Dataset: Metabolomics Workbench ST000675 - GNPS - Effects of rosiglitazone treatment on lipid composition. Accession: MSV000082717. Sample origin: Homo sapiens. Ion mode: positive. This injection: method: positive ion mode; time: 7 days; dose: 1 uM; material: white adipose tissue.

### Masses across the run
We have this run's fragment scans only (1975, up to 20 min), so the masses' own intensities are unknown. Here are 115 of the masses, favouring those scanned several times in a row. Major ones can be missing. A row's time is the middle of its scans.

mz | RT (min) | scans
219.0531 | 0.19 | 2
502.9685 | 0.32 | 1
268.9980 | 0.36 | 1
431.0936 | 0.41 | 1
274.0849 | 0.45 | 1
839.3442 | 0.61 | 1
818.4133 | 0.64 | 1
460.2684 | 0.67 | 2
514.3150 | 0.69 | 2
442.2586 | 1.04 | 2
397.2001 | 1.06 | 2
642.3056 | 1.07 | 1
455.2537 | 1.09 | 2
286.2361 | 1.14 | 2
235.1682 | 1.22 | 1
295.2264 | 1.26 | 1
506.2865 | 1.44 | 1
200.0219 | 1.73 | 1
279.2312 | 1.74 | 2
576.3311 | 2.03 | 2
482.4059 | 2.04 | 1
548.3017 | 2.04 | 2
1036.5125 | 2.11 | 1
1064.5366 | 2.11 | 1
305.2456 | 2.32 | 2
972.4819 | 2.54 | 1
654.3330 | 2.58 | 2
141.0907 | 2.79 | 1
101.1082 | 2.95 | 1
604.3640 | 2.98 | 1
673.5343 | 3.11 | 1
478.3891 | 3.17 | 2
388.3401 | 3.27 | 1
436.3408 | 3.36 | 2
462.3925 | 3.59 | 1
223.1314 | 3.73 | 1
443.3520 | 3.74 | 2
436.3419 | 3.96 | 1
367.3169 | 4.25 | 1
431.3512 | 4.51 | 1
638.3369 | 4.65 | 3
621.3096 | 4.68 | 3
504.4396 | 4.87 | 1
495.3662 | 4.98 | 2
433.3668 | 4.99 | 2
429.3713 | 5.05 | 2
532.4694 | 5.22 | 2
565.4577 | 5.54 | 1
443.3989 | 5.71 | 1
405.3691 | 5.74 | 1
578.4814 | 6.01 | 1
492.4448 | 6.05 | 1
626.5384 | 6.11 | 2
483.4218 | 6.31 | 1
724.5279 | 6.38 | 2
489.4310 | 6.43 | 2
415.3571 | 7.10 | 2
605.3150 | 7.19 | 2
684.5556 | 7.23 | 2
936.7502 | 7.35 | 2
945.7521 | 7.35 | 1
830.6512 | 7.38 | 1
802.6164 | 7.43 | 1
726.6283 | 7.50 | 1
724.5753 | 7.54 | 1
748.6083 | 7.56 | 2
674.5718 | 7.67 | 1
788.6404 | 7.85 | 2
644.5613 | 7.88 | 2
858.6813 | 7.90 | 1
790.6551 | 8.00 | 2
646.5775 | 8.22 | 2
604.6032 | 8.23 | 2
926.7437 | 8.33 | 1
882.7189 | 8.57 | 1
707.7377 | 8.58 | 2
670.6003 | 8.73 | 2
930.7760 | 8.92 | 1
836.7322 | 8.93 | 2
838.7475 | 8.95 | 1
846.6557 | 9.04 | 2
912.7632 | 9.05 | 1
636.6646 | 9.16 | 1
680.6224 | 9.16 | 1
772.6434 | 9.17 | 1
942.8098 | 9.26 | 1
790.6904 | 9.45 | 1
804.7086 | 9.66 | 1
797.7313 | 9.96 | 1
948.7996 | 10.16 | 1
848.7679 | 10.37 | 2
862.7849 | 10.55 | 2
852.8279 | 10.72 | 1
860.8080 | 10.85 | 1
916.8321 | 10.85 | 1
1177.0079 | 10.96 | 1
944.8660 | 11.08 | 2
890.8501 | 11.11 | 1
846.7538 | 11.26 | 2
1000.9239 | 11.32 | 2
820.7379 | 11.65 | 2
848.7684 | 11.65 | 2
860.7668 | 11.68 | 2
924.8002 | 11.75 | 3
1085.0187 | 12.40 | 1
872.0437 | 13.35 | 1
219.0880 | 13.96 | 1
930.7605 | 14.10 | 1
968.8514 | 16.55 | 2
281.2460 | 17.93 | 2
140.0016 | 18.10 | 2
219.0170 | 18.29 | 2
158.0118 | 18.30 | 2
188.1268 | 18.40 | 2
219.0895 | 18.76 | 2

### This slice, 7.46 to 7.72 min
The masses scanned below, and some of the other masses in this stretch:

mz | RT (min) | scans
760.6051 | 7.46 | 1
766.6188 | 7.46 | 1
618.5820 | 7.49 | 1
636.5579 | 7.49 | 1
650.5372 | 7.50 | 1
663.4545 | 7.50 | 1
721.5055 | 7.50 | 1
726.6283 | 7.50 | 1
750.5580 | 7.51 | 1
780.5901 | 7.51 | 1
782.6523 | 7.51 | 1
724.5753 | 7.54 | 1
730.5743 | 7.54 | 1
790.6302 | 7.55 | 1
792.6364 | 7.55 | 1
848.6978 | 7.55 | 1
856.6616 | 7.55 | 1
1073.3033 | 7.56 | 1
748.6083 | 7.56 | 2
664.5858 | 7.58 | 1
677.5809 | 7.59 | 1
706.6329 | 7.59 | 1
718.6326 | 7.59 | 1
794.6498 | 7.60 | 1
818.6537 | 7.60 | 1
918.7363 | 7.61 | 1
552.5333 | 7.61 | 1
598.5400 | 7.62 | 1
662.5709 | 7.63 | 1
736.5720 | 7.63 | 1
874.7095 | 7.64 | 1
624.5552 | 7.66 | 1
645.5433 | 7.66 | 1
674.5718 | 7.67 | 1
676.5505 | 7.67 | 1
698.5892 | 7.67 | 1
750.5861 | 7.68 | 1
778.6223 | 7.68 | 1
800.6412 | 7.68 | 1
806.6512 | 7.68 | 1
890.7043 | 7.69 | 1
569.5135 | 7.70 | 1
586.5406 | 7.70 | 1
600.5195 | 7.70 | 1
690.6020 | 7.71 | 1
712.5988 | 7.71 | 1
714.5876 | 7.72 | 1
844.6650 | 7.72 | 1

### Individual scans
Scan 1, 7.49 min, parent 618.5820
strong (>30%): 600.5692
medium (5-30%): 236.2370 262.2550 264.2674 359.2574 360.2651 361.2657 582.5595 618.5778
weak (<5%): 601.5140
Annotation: A weak lead: Cer 40:3;O2, C40H75NO3, [M+H]+.
Annotated peaks: m/z 618.5778 C40H76NO3+ precursor; m/z 600.5692 C40H74NO2+ loss of H2O; m/z 582.5595 C40H72NO+ loss of 2 H2O; m/z 264.2674 C18H34N+; m/z 262.2550 C18H32N+; m/z 236.2370 C16H30N+

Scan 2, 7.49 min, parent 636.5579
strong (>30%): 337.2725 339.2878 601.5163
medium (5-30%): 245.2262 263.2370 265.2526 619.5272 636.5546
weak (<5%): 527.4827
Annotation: Level 3: DG 18:1_18:2 | C39H70O5 | [M+NH4]+.
Annotated peaks: m/z 636.5546 C39H74NO5+ precursor; m/z 619.5272 C39H71O5+ loss of NH3; m/z 601.5163 C39H69O4+ loss of H2O + NH3; m/z 527.4827 C36H63O2+; m/z 339.2878 C21H39O3+; m/z 337.2725 C21H37O3+; m/z 265.2526 C18H33O+; m/z 263.2370 C18H31O+; m/z 245.2262 C18H29+

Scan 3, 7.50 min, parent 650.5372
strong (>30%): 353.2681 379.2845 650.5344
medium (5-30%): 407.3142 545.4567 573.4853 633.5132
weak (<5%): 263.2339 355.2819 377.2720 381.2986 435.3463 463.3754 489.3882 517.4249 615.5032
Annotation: triacylglycerol; TG 36:3; C39H68O6; [M+NH4]+.
Annotated peaks: m/z 650.5344 C39H72NO6+ precursor; m/z 633.5132 C39H69O6+ loss of NH3; m/z 615.5032 C39H67O5+ loss of H2O + NH3; m/z 573.4853 C37H65O4+ loss of C2H7NO2; m/z 545.4567 C35H61O4+; m/z 517.4249 C33H57O4+; m/z 463.3754 C29H51O4+; m/z 435.3463 C27H47O4+; m/z 407.3142 C25H43O4+; m/z 381.2986 C23H41O4+; m/z 379.2845 C23H39O4+; m/z 377.2720 C23H37O4+; m/z 355.2819 C21H39O4+; m/z 353.2681 C21H37O4+

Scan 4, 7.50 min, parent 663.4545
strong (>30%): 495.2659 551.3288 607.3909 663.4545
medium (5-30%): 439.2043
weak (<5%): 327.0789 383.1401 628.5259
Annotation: [M+H]+ of Tris(2,4-di-tert-butylphenyl)phosphate (C42H63O4P); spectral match. c1cc(OP(=O)(Oc2ccc(C(C)(C)C)cc2C(C)(C)C)Oc2ccc(C(C)(C)C)cc2C(C)(C)C)c(C(C)(C)C)cc1C(C)(C)C. Belongs to Organic phosphoric acids and derivatives.
Annotated peaks: m/z 663.4545 C42H64O4P+ precursor; m/z 607.3909 C38H56O4P+ loss of C4H8; m/z 551.3288 C34H48O4P+; m/z 495.2659 C30H40O4P+; m/z 439.2043 C26H32O4P+; m/z 383.1401 C22H24O4P+

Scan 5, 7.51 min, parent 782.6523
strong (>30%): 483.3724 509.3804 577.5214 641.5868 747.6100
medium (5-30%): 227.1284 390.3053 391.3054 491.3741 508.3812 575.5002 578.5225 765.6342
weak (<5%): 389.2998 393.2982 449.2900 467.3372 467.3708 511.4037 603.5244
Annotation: Tentative composition C46H88NO8+.
Annotated peaks: m/z 747.6100 C46H83O7+ loss of H2O + NH3; m/z 641.5868 C43H77O3+; m/z 577.5214 C37H69O4+; m/z 575.5002 C37H67O4+; m/z 511.4037 C30H55O6+; m/z 509.3804 C30H53O6+; m/z 508.3812 C26H54NO8+; m/z 483.3724 C28H51O6+; m/z 467.3708 C28H51O5+; m/z 467.3372 C27H47O6+; m/z 393.2982 C24H41O4+; m/z 391.3054 C21H43O6+; m/z 227.1284 C12H19O4+

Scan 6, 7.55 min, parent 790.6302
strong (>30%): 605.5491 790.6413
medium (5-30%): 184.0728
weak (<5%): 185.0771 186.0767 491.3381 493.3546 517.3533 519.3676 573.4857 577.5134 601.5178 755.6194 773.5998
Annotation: The ion is C44H89NO8P+. Likely class: Glycerophospholipids.
Annotated peaks: m/z 790.6413 C44H89NO8P+ precursor; m/z 605.5491 C39H73O4+; m/z 184.0728 C5H15NO4P+

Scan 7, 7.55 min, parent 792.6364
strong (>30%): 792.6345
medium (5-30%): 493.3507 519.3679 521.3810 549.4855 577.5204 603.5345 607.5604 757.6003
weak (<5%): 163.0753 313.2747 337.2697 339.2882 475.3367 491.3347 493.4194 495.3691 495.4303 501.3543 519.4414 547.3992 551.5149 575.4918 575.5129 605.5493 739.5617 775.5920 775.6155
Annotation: Tentative composition C44H89NO8P+. What was isolated is the M+2 isotope of that ion.

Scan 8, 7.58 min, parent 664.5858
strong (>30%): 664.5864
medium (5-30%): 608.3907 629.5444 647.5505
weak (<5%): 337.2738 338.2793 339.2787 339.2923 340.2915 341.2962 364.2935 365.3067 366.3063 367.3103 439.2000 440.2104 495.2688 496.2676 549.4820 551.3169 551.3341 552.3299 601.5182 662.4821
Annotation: The ion is C41H78NO5+.

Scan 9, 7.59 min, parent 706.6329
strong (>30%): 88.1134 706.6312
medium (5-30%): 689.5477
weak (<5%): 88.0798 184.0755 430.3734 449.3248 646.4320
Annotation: By mass alone: 88.1134 C5H14N+. Candidate ion formulas, none certain: C44H84NO5+ 0.40. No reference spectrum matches.

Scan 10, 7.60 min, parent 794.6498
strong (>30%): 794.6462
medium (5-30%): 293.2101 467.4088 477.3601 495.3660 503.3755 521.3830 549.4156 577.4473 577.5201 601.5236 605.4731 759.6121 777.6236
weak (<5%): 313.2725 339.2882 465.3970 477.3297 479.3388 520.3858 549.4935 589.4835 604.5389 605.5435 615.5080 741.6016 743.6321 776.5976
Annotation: Precursor loses NH3 to 777.6236, H2O + NH3 to 759.6121. Formula: undetermined. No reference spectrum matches.

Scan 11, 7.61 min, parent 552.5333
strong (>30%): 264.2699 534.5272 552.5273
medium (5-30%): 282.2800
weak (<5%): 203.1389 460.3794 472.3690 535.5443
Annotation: ceramide; Cer 18:1;O2/17:0; C35H69NO3; [M+H]+.
Annotated peaks: m/z 534.5272 C35H68NO2+ loss of H2O; m/z 282.2800 C18H36NO+; m/z 264.2699 C18H34N+

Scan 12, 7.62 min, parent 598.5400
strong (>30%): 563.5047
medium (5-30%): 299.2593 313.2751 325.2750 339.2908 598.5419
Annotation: C36H72NO5+; most likely C36H68O5 as [M+NH4]+. No structure assigned.
Annotated peaks: m/z 598.5419 C36H72NO5+ precursor; m/z 563.5047 C36H67O4+ loss of H2O + NH3; m/z 339.2908 C21H39O3+; m/z 325.2750 C20H37O3+; m/z 313.2751 C19H37O3+; m/z 299.2593 C18H35O3+

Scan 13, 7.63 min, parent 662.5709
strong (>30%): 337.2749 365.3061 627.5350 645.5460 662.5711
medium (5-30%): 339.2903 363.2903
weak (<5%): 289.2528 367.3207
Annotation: Level 3: DG 18:2_20:2 | C41H72O5 | [M+NH4]+. Chain lengths come from the fragments; sn-positions and double-bond positions are open.
Annotated peaks: m/z 662.5711 C41H76NO5+ precursor; m/z 645.5460 C41H73O5+ loss of NH3; m/z 627.5350 C41H71O4+ loss of H2O + NH3; m/z 367.3207 C23H43O3+; m/z 365.3061 C23H41O3+; m/z 363.2903 C23H39O3+; m/z 339.2903 C21H39O3+; m/z 337.2749 C21H37O3+; m/z 289.2528 C20H33O+

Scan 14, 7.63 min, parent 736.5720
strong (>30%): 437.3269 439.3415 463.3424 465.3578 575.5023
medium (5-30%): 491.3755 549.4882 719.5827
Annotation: Candidate ion formulas, none certain: C43H78NO8+ 0.55. The first would be C43H77NO8 as [M+H]+. If C43H78NO8+: fragment formulas: 575.5023 C37H67O4+, 549.4882 C35H65O4+, 491.3755 C30H51O5+, 465.3578 C28H49O5+, 463.3424 C28H47O5+, 439.3415 C26H47O5+, 437.3269 C26H45O5+. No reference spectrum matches.

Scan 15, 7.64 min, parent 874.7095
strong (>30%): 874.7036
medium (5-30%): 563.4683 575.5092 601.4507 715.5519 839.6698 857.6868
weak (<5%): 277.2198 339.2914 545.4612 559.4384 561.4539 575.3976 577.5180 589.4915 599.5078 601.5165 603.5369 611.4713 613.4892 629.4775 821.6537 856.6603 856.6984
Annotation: Precursor loses NH3 to 857.6868, H2O + NH3 to 839.6698. Formula: undetermined. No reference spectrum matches.

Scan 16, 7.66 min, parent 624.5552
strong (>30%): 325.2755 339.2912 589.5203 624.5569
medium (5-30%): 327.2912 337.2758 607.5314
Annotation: diacylglycerol; DG 35:2; C38H70O5; [M+NH4]+.
Annotated peaks: m/z 624.5569 C38H74NO5+ precursor; m/z 607.5314 C38H71O5+ loss of NH3; m/z 589.5203 C38H69O4+ loss of H2O + NH3; m/z 339.2912 C21H39O3+; m/z 337.2758 C21H37O3+; m/z 327.2912 C20H39O3+; m/z 325.2755 C20H37O3+

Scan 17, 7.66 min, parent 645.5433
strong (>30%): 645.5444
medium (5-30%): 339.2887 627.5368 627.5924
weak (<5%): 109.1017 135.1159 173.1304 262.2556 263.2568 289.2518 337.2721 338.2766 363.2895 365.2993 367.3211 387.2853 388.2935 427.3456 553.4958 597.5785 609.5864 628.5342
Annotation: Appears at about the same time as scan 13, and together they fit one molecule, C41H72O5, as [M+NH4]+ there and [M+H]+ here. So this ion is probably C41H73O5+.
Annotated peaks: m/z 645.5444 C41H73O5+ precursor; m/z 627.5368 C41H71O4+ loss of H2O; m/z 553.4958 C38H65O2+ loss of C3H8O3; m/z 427.3456 C25H47O5+; m/z 367.3211 C23H43O3+; m/z 363.2895 C23H39O3+; m/z 339.2887 C21H39O3+; m/z 337.2721 C21H37O3+; m/z 289.2518 C20H33O+; m/z 135.1159 C10H15+; m/z 109.1017 C8H13+

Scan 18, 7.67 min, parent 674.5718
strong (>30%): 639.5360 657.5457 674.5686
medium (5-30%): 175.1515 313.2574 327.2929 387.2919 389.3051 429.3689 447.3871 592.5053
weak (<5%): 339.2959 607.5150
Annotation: Tentative composition C42H76NO5+.
Annotated peaks: m/z 674.5686 C42H76NO5+ precursor; m/z 657.5457 C42H73O5+ loss of NH3; m/z 639.5360 C42H71O4+ loss of H2O + NH3; m/z 447.3871 C29H51O3+; m/z 389.3051 C25H41O3+; m/z 387.2919 C25H39O3+

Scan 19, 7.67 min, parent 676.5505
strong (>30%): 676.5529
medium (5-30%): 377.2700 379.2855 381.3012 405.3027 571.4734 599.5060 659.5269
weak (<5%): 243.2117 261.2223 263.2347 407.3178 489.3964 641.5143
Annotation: Lipid: TG 38:4 (C41H70O6, [M+NH4]+).
Annotated peaks: m/z 676.5529 C41H74NO6+ precursor; m/z 659.5269 C41H71O6+ loss of NH3; m/z 641.5143 C41H69O5+ loss of H2O + NH3; m/z 599.5060 C39H67O4+ loss of C2H7NO2; m/z 571.4734 C37H63O4+; m/z 489.3964 C31H53O4+; m/z 407.3178 C25H43O4+; m/z 405.3027 C25H41O4+; m/z 381.3012 C23H41O4+; m/z 379.2855 C23H39O4+; m/z 377.2700 C23H37O4+; m/z 261.2223 C18H29O+; m/z 243.2117 C18H27+

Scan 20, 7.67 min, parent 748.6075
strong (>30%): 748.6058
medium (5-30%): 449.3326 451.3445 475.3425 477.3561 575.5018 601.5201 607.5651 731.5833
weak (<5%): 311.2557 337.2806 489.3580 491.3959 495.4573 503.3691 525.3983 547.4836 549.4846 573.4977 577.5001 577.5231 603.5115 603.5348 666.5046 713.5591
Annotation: Tentative composition C45H82NO7+.
Annotated peaks: m/z 748.6058 C45H82NO7+ precursor; m/z 731.5833 C45H79O7+ loss of NH3; m/z 607.5651 C39H75O4+; m/z 603.5348 C39H71O4+; m/z 603.5115 C42H67O2+; m/z 601.5201 C39H69O4+; m/z 577.5231 C37H69O4+; m/z 577.5001 C33H69O7+; m/z 575.5018 C37H67O4+; m/z 549.4846 C35H65O4+; m/z 495.4573 C35H59O+; m/z 491.3959 C27H55O7+; m/z 489.3580 C30H49O5+; m/z 477.3561 C29H49O5+; m/z 475.3425 C29H47O5+; m/z 451.3445 C27H47O5+

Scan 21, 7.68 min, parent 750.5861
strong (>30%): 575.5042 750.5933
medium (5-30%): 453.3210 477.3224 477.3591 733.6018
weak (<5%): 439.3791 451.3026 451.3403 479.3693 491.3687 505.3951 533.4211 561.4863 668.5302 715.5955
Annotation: Tentative composition C44H80NO8+.
Annotated peaks: m/z 750.5933 C44H80NO8+ precursor; m/z 668.5302 C42H70NO5+; m/z 575.5042 C37H67O4+; m/z 561.4863 C36H65O4+; m/z 533.4211 C33H57O5+; m/z 477.3591 C29H49O5+; m/z 477.3224 C28H45O6+; m/z 453.3210 C26H45O6+; m/z 451.3403 C27H47O5+; m/z 451.3026 C26H43O6+; m/z 439.3791 C27H51O4+

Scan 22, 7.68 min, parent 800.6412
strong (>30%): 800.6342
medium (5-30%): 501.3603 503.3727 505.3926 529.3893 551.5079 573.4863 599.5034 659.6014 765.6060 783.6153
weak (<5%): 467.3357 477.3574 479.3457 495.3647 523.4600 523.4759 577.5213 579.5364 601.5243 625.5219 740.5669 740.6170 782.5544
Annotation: Precursor loses NH3 to 783.6153, H2O + NH3 to 765.6060. Formula: undetermined. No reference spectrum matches.

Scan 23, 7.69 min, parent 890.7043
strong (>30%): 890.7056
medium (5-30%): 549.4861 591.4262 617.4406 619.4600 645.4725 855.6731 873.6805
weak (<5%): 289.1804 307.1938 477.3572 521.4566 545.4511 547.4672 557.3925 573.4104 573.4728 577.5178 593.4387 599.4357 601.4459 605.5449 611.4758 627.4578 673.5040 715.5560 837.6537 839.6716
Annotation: Precursor loses NH3 to 873.6805, H2O + NH3 to 855.6731. Formula: undetermined. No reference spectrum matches.

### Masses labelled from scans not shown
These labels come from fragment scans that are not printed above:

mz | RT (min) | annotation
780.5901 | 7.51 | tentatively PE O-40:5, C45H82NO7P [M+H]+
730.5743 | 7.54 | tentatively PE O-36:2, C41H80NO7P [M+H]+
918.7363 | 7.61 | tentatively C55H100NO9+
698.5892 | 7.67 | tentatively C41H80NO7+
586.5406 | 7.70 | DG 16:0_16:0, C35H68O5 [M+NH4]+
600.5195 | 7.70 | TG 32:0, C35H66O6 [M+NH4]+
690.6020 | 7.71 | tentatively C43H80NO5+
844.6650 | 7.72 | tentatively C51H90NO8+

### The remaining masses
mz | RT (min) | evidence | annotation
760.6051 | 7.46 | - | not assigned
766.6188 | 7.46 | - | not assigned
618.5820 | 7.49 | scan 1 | tentatively Cer 40:3;O2, C40H75NO3 [M+H]+
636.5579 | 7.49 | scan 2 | DG 18:1_18:2, C39H70O5 [M+NH4]+
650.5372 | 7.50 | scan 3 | TG 36:3, C39H68O6 [M+NH4]+
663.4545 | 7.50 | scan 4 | putatively Tris(2,4-di-tert-butylphenyl)phosphate, C42H63O4P [M+H]+, usually a lab contaminant
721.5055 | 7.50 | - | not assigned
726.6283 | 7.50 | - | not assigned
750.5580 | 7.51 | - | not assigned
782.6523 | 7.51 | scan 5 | tentatively C46H88NO8+
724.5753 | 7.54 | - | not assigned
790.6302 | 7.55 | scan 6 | C44H89NO8P+
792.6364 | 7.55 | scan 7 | perhaps an isotope peak of C44H89NO8P+
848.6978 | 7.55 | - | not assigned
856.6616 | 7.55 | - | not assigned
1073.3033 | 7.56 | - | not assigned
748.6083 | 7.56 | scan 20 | tentatively C45H82NO7+
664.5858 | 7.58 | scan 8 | probably C41H78NO5+
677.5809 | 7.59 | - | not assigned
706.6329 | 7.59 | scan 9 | not assigned
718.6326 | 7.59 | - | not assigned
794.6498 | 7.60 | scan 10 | not assigned
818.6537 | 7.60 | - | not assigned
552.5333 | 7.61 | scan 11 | Cer 18:1;O2/17:0, C35H69NO3 [M+H]+
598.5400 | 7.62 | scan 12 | probably C36H68O5 [M+NH4]+
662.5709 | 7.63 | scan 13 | DG 18:2_20:2, C41H72O5 [M+NH4]+
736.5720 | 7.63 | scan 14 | not assigned
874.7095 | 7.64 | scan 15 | not assigned
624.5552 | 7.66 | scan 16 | DG 35:2, C38H70O5 [M+NH4]+
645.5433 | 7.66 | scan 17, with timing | probably [M+H]+ of the molecule that gives 662.5709 (DG 18:2_20:2)
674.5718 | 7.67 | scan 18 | tentatively C42H76NO5+
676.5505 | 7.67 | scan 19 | TG 38:4, C41H70O6 [M+NH4]+
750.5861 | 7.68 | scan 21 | tentatively C44H80NO8+
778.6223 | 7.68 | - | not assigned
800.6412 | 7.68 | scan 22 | not assigned
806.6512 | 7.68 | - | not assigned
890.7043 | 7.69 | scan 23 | not assigned
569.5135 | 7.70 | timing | probably [M+H]+ of the molecule that gives 586.5406 (DG 16:0_16:0)
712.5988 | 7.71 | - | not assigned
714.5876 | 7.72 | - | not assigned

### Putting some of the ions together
- At 7.63 min, 2 masses probably come from one molecule, DG 18:2_20:2 (C41H72O5): 662.5709 [M+NH4]+ and 645.5433 [M+H]+.
- At 7.70 min, 2 masses probably come from one molecule, DG 16:0_16:0 (C35H68O5): 586.5406 [M+NH4]+ and 569.5135 [M+H]+.